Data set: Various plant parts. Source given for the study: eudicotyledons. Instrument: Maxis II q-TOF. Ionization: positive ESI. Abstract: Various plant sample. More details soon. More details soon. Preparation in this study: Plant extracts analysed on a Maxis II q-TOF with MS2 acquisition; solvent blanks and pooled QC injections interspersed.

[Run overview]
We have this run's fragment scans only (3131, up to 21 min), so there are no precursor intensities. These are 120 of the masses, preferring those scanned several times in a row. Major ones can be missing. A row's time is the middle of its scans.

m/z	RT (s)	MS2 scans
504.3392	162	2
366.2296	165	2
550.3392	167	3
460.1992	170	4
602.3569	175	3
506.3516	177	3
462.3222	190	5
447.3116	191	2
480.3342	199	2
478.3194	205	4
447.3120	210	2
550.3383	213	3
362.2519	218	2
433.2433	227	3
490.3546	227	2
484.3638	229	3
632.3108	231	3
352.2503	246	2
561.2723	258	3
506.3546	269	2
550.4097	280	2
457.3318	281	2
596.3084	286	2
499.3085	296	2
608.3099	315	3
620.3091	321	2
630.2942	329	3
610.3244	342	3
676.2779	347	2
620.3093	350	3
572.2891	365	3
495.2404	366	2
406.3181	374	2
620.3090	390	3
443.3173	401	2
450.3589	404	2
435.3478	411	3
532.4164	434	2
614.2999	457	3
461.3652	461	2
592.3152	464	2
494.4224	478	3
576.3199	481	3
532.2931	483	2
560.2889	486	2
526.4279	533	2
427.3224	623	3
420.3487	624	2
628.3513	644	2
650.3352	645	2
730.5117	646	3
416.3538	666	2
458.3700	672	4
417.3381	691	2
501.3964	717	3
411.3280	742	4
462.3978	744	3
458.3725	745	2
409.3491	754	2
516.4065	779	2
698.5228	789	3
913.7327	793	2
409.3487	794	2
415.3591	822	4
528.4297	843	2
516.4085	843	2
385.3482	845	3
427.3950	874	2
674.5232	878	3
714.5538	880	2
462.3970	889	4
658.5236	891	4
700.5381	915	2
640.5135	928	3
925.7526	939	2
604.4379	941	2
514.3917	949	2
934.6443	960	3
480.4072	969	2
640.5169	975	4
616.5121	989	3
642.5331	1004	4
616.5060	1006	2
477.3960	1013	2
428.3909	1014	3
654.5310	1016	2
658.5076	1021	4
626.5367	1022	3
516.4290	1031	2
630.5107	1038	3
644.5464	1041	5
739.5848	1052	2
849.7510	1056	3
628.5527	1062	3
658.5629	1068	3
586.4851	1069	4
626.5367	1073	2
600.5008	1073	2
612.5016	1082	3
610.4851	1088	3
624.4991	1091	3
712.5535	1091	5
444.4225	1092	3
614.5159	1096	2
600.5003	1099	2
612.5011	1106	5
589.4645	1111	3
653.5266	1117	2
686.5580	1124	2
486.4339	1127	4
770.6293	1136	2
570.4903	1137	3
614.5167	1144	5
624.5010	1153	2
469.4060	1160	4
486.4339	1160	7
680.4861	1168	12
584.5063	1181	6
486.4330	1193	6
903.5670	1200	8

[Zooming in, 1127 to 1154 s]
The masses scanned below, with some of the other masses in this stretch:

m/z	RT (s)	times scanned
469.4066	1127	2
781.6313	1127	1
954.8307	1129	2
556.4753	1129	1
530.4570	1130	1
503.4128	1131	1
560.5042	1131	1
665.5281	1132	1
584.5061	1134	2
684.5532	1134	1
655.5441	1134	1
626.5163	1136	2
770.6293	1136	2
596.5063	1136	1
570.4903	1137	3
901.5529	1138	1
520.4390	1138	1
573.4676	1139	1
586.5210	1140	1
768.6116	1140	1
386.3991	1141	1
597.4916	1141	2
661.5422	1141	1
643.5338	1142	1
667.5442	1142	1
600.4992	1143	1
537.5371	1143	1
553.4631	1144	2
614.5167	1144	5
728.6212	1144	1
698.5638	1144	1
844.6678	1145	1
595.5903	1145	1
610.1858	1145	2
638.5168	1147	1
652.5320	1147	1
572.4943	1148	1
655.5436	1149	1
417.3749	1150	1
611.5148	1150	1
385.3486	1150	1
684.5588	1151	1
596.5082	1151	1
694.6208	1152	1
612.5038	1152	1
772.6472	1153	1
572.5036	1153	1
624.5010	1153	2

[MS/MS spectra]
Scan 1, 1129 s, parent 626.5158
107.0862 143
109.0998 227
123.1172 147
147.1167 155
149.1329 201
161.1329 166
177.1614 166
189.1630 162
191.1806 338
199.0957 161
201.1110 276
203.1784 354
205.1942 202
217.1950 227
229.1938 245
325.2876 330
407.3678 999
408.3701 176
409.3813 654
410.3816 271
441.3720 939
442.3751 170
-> Likely formula C40H64O4 ([M+NH4]+, ion C40H68NO4+).
Peak assignments: 107.0862 = C8H11+; 147.1167 = C11H15+; 199.0957 = C10H15O4+; 201.1110 = C10H17O4+; 205.1942 = C15H25+; 217.1950 = C16H25+; 229.1938 = C17H25+; 325.2876 = C24H37+; 407.3678 = C30H47+; 409.3813 = C30H49+; 441.3720 = C30H49O2+ loss of C10H19NO2

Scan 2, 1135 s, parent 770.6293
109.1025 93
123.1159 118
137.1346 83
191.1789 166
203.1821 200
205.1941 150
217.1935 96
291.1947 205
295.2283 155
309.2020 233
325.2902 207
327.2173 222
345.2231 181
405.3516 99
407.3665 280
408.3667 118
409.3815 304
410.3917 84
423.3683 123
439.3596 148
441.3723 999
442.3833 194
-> No confident formula. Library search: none.

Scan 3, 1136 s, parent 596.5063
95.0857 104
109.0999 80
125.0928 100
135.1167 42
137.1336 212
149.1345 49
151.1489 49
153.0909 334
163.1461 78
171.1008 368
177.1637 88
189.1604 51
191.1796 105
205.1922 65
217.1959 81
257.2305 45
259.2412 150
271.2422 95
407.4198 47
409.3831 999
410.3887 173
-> Likely formula C39H62O3 ([M+NH4]+, ion C39H66NO3+).
Peak assignments: 95.0857 = C7H11+; 151.1489 = C11H19+; 153.0909 = C9H13O2+; 171.1008 = C9H15O3+; 177.1637 = C13H21+; 217.1959 = C16H25+; 259.2412 = C19H31+; 271.2422 = C20H31+; 409.3831 = C30H49+ loss of C9H17NO3

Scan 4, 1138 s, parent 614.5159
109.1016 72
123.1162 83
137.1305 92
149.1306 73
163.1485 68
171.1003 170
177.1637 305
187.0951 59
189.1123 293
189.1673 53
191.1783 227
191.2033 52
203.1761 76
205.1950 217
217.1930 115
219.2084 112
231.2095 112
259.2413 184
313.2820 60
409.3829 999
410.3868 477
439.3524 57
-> Likely formula C39H64O4 ([M+NH4]+, ion C39H68NO4+). Class: Prenol lipids.
Peak assignments: 109.1016 = C8H13+; 177.1637 = C13H21+; 189.1123 = C9H17O4+; 205.1950 = C15H25+; 231.2095 = C17H27+; 259.2413 = C19H31+; 409.3829 = C30H49+

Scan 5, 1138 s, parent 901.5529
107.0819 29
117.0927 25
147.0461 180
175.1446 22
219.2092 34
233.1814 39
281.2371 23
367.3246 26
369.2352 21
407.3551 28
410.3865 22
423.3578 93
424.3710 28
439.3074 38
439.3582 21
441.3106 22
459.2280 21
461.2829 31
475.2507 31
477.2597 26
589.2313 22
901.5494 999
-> No confident formula. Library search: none.

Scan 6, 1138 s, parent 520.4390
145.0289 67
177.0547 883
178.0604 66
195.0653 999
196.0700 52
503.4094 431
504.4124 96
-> Tentatively Docosyl trans-ferulate, CCCCCCCCCCCCCCCCCCCCCCOC(=O)C=Cc1ccc(O)c(OC)c1 or a related isomer (C32H54O4, [M+NH4]+). Class: Cinnamic acids and derivatives.
Peak assignments: 145.0289 = C9H5O2+; 177.0547 = C10H9O3+; 195.0653 = C10H11O4+; 503.4094 = C32H55O4+ loss of NH3

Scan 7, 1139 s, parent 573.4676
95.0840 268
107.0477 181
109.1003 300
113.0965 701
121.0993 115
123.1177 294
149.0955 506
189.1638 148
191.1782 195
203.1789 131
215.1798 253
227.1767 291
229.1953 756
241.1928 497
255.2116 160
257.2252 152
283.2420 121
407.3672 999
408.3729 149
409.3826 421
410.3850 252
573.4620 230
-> Tentative composition C40H61O2+. A better scan would help confirm this.
Peak assignments: 109.1003 = C8H13+; 113.0965 = C7H13O+; 149.0955 = C10H13O+; 215.1798 = C16H23+; 229.1953 = C17H25+; 255.2116 = C19H27+; 257.2252 = C19H29+; 283.2420 = C21H31+; 407.3672 = C30H47+ loss of C10H14O2; 409.3826 = C30H49+ loss of C10H12O2; 573.4620 = C40H61O2+ precursor

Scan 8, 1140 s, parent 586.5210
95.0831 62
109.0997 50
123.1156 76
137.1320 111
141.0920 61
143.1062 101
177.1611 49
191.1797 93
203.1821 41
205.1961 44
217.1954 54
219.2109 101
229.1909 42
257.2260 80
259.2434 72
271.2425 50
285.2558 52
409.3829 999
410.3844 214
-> Tentative composition C38H68NO3+.
Peak assignments: 137.1320 = C10H17+; 141.0920 = C8H13O2+; 143.1062 = C8H15O2+; 205.1961 = C15H25+; 217.1954 = C16H25+; 219.2109 = C16H27+; 257.2260 = C19H29+; 259.2434 = C19H31+; 271.2425 = C20H31+; 409.3829 = C30H49+ loss of C8H19NO3

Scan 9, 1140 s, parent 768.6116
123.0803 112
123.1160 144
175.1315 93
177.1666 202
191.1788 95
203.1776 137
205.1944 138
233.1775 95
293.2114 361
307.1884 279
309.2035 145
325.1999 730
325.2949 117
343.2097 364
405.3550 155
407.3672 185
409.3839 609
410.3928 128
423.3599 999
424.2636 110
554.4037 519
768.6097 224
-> Tentative composition C46H83NNaO6+. This ion alone may not settle the call.
Peak assignments: 123.0803 = C8H11O+; 205.1944 = C15H25+; 293.2114 = C18H29O3+; 307.1884 = C16H28NaO4+; 309.2035 = C16H30NaO4+; 405.3550 = C23H49O5+; 409.3839 = C30H49+; 410.3928 = C30H50+•; 768.6097 = C46H83NNaO6+ precursor

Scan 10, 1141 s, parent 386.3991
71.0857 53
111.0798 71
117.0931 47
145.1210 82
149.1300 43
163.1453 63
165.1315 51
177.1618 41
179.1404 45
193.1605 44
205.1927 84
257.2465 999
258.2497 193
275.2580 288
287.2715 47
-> Likely formula C24H48O2 ([M+NH4]+, ion C24H52NO2+). A better scan would help confirm this.
Peak assignments: 71.0857 = C5H11+; 111.0798 = C7H11O+; 257.2465 = C16H33O2+ loss of C8H19N

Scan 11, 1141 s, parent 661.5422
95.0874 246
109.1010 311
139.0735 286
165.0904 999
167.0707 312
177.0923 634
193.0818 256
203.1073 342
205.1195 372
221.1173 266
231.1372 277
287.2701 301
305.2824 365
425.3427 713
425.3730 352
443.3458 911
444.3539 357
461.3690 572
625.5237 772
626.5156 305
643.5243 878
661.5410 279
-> Tentative composition C41H73O6+. A better scan would help confirm this.

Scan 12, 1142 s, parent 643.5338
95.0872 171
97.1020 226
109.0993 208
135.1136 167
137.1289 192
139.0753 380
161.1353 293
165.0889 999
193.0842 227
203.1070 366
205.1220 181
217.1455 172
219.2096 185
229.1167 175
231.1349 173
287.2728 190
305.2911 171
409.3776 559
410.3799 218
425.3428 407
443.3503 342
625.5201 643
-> Tentative composition C41H71O5+.

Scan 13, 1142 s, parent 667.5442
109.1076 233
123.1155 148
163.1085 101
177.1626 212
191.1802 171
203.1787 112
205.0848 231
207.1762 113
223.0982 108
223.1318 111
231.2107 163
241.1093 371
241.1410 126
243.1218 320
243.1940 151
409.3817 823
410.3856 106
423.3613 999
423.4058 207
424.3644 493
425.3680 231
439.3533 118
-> Tentative composition C42H71N2O4+.
Peak assignments: 163.1085 = C6H15N2O3+; 205.0848 = C12H13O3+; 223.0982 = C15H13NO+•; 223.1318 = C13H19O3+; 231.2107 = C17H27+; 241.1093 = C15H15NO2+•; 243.1940 = C14H27O3+; 409.3817 = C30H49+; 423.3613 = C30H47O+; 439.3533 = C25H47N2O4+

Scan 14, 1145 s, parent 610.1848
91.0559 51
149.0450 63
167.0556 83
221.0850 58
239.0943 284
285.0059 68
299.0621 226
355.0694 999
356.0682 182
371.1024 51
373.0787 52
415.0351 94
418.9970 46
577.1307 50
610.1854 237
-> Likely siloxane background ion.

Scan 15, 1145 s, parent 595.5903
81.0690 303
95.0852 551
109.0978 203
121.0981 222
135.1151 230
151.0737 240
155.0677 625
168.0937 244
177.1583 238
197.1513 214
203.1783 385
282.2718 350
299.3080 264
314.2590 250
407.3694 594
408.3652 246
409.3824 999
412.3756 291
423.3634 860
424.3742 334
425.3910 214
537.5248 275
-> Fragments with one fitting formula: 95.0852 C7H11+, 81.0690 C6H9+. No confident formula. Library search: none.

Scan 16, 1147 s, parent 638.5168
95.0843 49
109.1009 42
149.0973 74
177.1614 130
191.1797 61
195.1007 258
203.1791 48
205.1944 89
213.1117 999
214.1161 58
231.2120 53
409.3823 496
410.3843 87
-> Likely formula C41H64O4 ([M+NH4]+, ion C41H68NO4+). Class: Prenol lipids.
Peak assignments: 109.1009 = C8H13+; 195.1007 = C11H15O3+; 205.1944 = C15H25+; 213.1117 = C11H17O4+; 231.2120 = C17H27+; 409.3823 = C30H49+

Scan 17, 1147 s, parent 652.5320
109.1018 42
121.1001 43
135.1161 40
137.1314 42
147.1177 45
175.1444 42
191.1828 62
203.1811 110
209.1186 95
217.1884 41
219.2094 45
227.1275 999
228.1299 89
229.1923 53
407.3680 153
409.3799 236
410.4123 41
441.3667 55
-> Likely formula C42H66O4 ([M+NH4]+, ion C42H70NO4+). A better scan would help confirm this.
Peak assignments: 109.1018 = C8H13+; 147.1177 = C11H15+; 219.2094 = C16H27+; 227.1275 = C12H19O4+; 407.3680 = C30H47+

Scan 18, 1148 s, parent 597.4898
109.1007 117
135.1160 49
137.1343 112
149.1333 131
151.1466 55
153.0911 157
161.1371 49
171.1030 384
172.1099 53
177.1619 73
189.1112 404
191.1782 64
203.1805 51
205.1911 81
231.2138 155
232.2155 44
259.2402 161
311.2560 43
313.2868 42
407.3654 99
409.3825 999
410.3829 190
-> Appears at about the same time as scan 4, and together they fit one molecule, C39H64O4, as [M+NH4]+ there and [M+H]+ here. So this ion is probably C39H65O4+.
Peak assignments: 109.1007 = C8H13+; 153.0911 = C9H13O2+; 189.1112 = C9H17O4+; 407.3654 = C30H47+ loss of C9H18O4; 409.3825 = C30H49+ loss of C9H16O4

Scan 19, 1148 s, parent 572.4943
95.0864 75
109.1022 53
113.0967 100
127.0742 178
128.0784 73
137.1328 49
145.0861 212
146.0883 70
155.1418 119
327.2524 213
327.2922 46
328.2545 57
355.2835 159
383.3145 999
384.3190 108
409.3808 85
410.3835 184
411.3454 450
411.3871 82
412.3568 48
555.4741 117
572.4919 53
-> Likely formula C33H62O6 ([M+NH4]+, ion C33H66NO6+). Class: Glycerolipids. A better scan would help confirm this.
Peak assignments: 95.0864 = C7H11+; 113.0967 = C7H13O+; 137.1328 = C10H17+; 145.0861 = C7H13O3+; 327.2524 = C19H35O4+; 355.2835 = C21H39O4+; 383.3145 = C23H43O4+ loss of C10H23NO2; 409.3808 = C30H49+; 411.3454 = C25H47O4+ loss of C8H19NO2; 572.4919 = C33H66NO6+ precursor

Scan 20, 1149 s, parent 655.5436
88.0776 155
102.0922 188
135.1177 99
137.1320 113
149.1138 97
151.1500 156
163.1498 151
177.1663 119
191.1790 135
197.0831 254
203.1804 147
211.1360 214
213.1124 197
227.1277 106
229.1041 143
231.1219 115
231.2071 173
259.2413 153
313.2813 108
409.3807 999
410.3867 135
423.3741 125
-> The ion is C41H71N2O4+. This ion alone may not settle the call.
Peak assignments: 102.0922 = C5H12NO+; 137.1320 = C10H17+; 197.0831 = C13H11NO+•; 211.1360 = C15H17N+•; 213.1124 = C11H17O4+; 227.1277 = C12H19O4+; 231.2071 = C12H27N2O2+; 259.2413 = C19H31+; 423.3741 = C29H47N2+

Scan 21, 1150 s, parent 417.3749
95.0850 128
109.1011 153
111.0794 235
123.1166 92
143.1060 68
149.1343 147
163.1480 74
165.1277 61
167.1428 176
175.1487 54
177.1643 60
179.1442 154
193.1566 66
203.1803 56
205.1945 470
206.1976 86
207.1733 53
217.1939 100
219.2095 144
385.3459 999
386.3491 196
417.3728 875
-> Likely formula C28H48O2 ([M+H]+, ion C28H49O2+).
Peak assignments: 95.0850 = C7H11+; 109.1011 = C8H13+; 111.0794 = C7H11O+; 143.1060 = C8H15O2+; 165.1277 = C11H17O+; 167.1428 = C11H19O+; 177.1643 = C13H21+; 205.1945 = C15H25+; 207.1733 = C14H23O+; 217.1939 = C16H25+; 219.2095 = C16H27+ loss of C12H22O2; 385.3459 = C27H45O+ loss of CH4O; 417.3728 = C28H49O2+ precursor

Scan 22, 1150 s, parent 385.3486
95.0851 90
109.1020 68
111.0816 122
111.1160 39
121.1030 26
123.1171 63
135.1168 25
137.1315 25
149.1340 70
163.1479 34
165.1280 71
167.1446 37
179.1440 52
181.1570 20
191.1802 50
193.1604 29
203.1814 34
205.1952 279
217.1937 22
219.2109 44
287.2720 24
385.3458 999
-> Likely formula C27H44O ([M+H]+, ion C27H45O+).
Peak assignments: 95.0851 = C7H11+; 109.1020 = C8H13+; 111.1160 = C8H15+; 165.1280 = C11H17O+; 179.1440 = C12H19O+; 205.1952 = C15H25+ loss of C12H20O; 219.2109 = C16H27+ loss of C11H18O; 287.2720 = C21H35+ loss of C6H10O; 385.3458 = C27H45O+ precursor

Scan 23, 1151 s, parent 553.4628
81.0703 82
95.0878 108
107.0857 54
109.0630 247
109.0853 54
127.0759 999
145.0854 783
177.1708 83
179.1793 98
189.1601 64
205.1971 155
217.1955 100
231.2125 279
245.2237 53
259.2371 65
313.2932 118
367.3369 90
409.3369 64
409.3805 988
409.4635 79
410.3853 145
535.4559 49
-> Tentatively Irganox 1076, CCCCCCCCCCCCCCCCCCOC(=O)CCc1cc(C(C)(C)C)c(O)c(C(C)(C)C)c1 or a related isomer (C35H62O3, [M+Na]+). Class: Fatty Acyls. This ion alone may not settle the call.
Peak assignments: 81.0703 = C6H9+; 107.0857 = C8H11+; 109.0630 = C5H10NaO+; 127.0759 = C7H11O2+; 145.0854 = C7H13O3+; 179.1793 = C13H23+; 217.1955 = C16H25+; 367.3369 = C27H43+

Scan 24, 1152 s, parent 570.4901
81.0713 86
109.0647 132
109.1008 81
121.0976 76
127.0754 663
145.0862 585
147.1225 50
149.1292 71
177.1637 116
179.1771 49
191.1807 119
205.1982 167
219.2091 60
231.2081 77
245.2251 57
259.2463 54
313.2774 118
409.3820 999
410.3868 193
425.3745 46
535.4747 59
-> Tentative composition C37H64NO3+.
Peak assignments: 109.0647 = C7H9O+; 109.1008 = C8H13+; 127.0754 = C7H11O2+; 145.0862 = C7H13O3+; 177.1637 = C13H21+; 245.2251 = C18H29+; 313.2774 = C22H35N+•; 409.3820 = C30H49+ loss of C7H15NO3

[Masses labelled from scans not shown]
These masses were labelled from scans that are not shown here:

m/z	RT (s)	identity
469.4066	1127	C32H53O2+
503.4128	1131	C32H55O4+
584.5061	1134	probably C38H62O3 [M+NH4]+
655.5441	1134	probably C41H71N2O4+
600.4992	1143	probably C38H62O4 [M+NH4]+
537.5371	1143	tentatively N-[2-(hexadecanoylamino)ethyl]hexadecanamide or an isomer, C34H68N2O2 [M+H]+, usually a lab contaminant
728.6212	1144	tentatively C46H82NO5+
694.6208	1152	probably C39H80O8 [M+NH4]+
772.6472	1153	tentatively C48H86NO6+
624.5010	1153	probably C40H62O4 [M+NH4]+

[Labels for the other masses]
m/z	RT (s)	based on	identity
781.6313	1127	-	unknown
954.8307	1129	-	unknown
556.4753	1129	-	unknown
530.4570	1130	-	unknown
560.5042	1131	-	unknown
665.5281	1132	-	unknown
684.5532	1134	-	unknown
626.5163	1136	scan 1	probably C40H64O4 [M+NH4]+
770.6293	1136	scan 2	unknown
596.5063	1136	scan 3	probably C39H62O3 [M+NH4]+
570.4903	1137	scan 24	tentatively C37H64NO3+
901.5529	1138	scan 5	unknown
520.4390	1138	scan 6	tentatively Docosyl trans-ferulate or an isomer, C32H54O4 [M+NH4]+
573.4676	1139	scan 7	tentatively C40H61O2+
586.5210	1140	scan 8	tentatively C38H68NO3+
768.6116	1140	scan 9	tentatively C46H83NNaO6+
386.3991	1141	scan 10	probably C24H48O2 [M+NH4]+
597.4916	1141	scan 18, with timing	probably [M+H]+ of the molecule that gives 614.5167 (C39H64O4)
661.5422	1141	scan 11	tentatively C41H73O6+
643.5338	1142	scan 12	tentatively C41H71O5+
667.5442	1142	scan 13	tentatively C42H71N2O4+
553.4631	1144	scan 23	tentatively Irganox 1076 or an isomer, C35H62O3 [M+Na]+, usually a lab contaminant
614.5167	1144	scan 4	probably C39H64O4 [M+NH4]+
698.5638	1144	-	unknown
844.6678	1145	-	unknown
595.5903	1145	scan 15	unknown
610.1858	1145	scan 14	probably a siloxane background ion
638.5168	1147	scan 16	probably C41H64O4 [M+NH4]+
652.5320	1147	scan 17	probably C42H66O4 [M+NH4]+
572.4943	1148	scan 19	probably C33H62O6 [M+NH4]+
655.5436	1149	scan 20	probably C41H71N2O4+
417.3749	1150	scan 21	probably C28H48O2 [M+H]+
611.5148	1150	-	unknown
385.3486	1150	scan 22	probably C27H44O [M+H]+
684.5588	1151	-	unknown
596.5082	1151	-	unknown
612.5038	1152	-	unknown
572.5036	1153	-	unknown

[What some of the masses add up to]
- At 1144 s, 2 masses probably come from one molecule, C39H64O4: 614.5167 [M+NH4]+ and 597.4916 [M+H]+.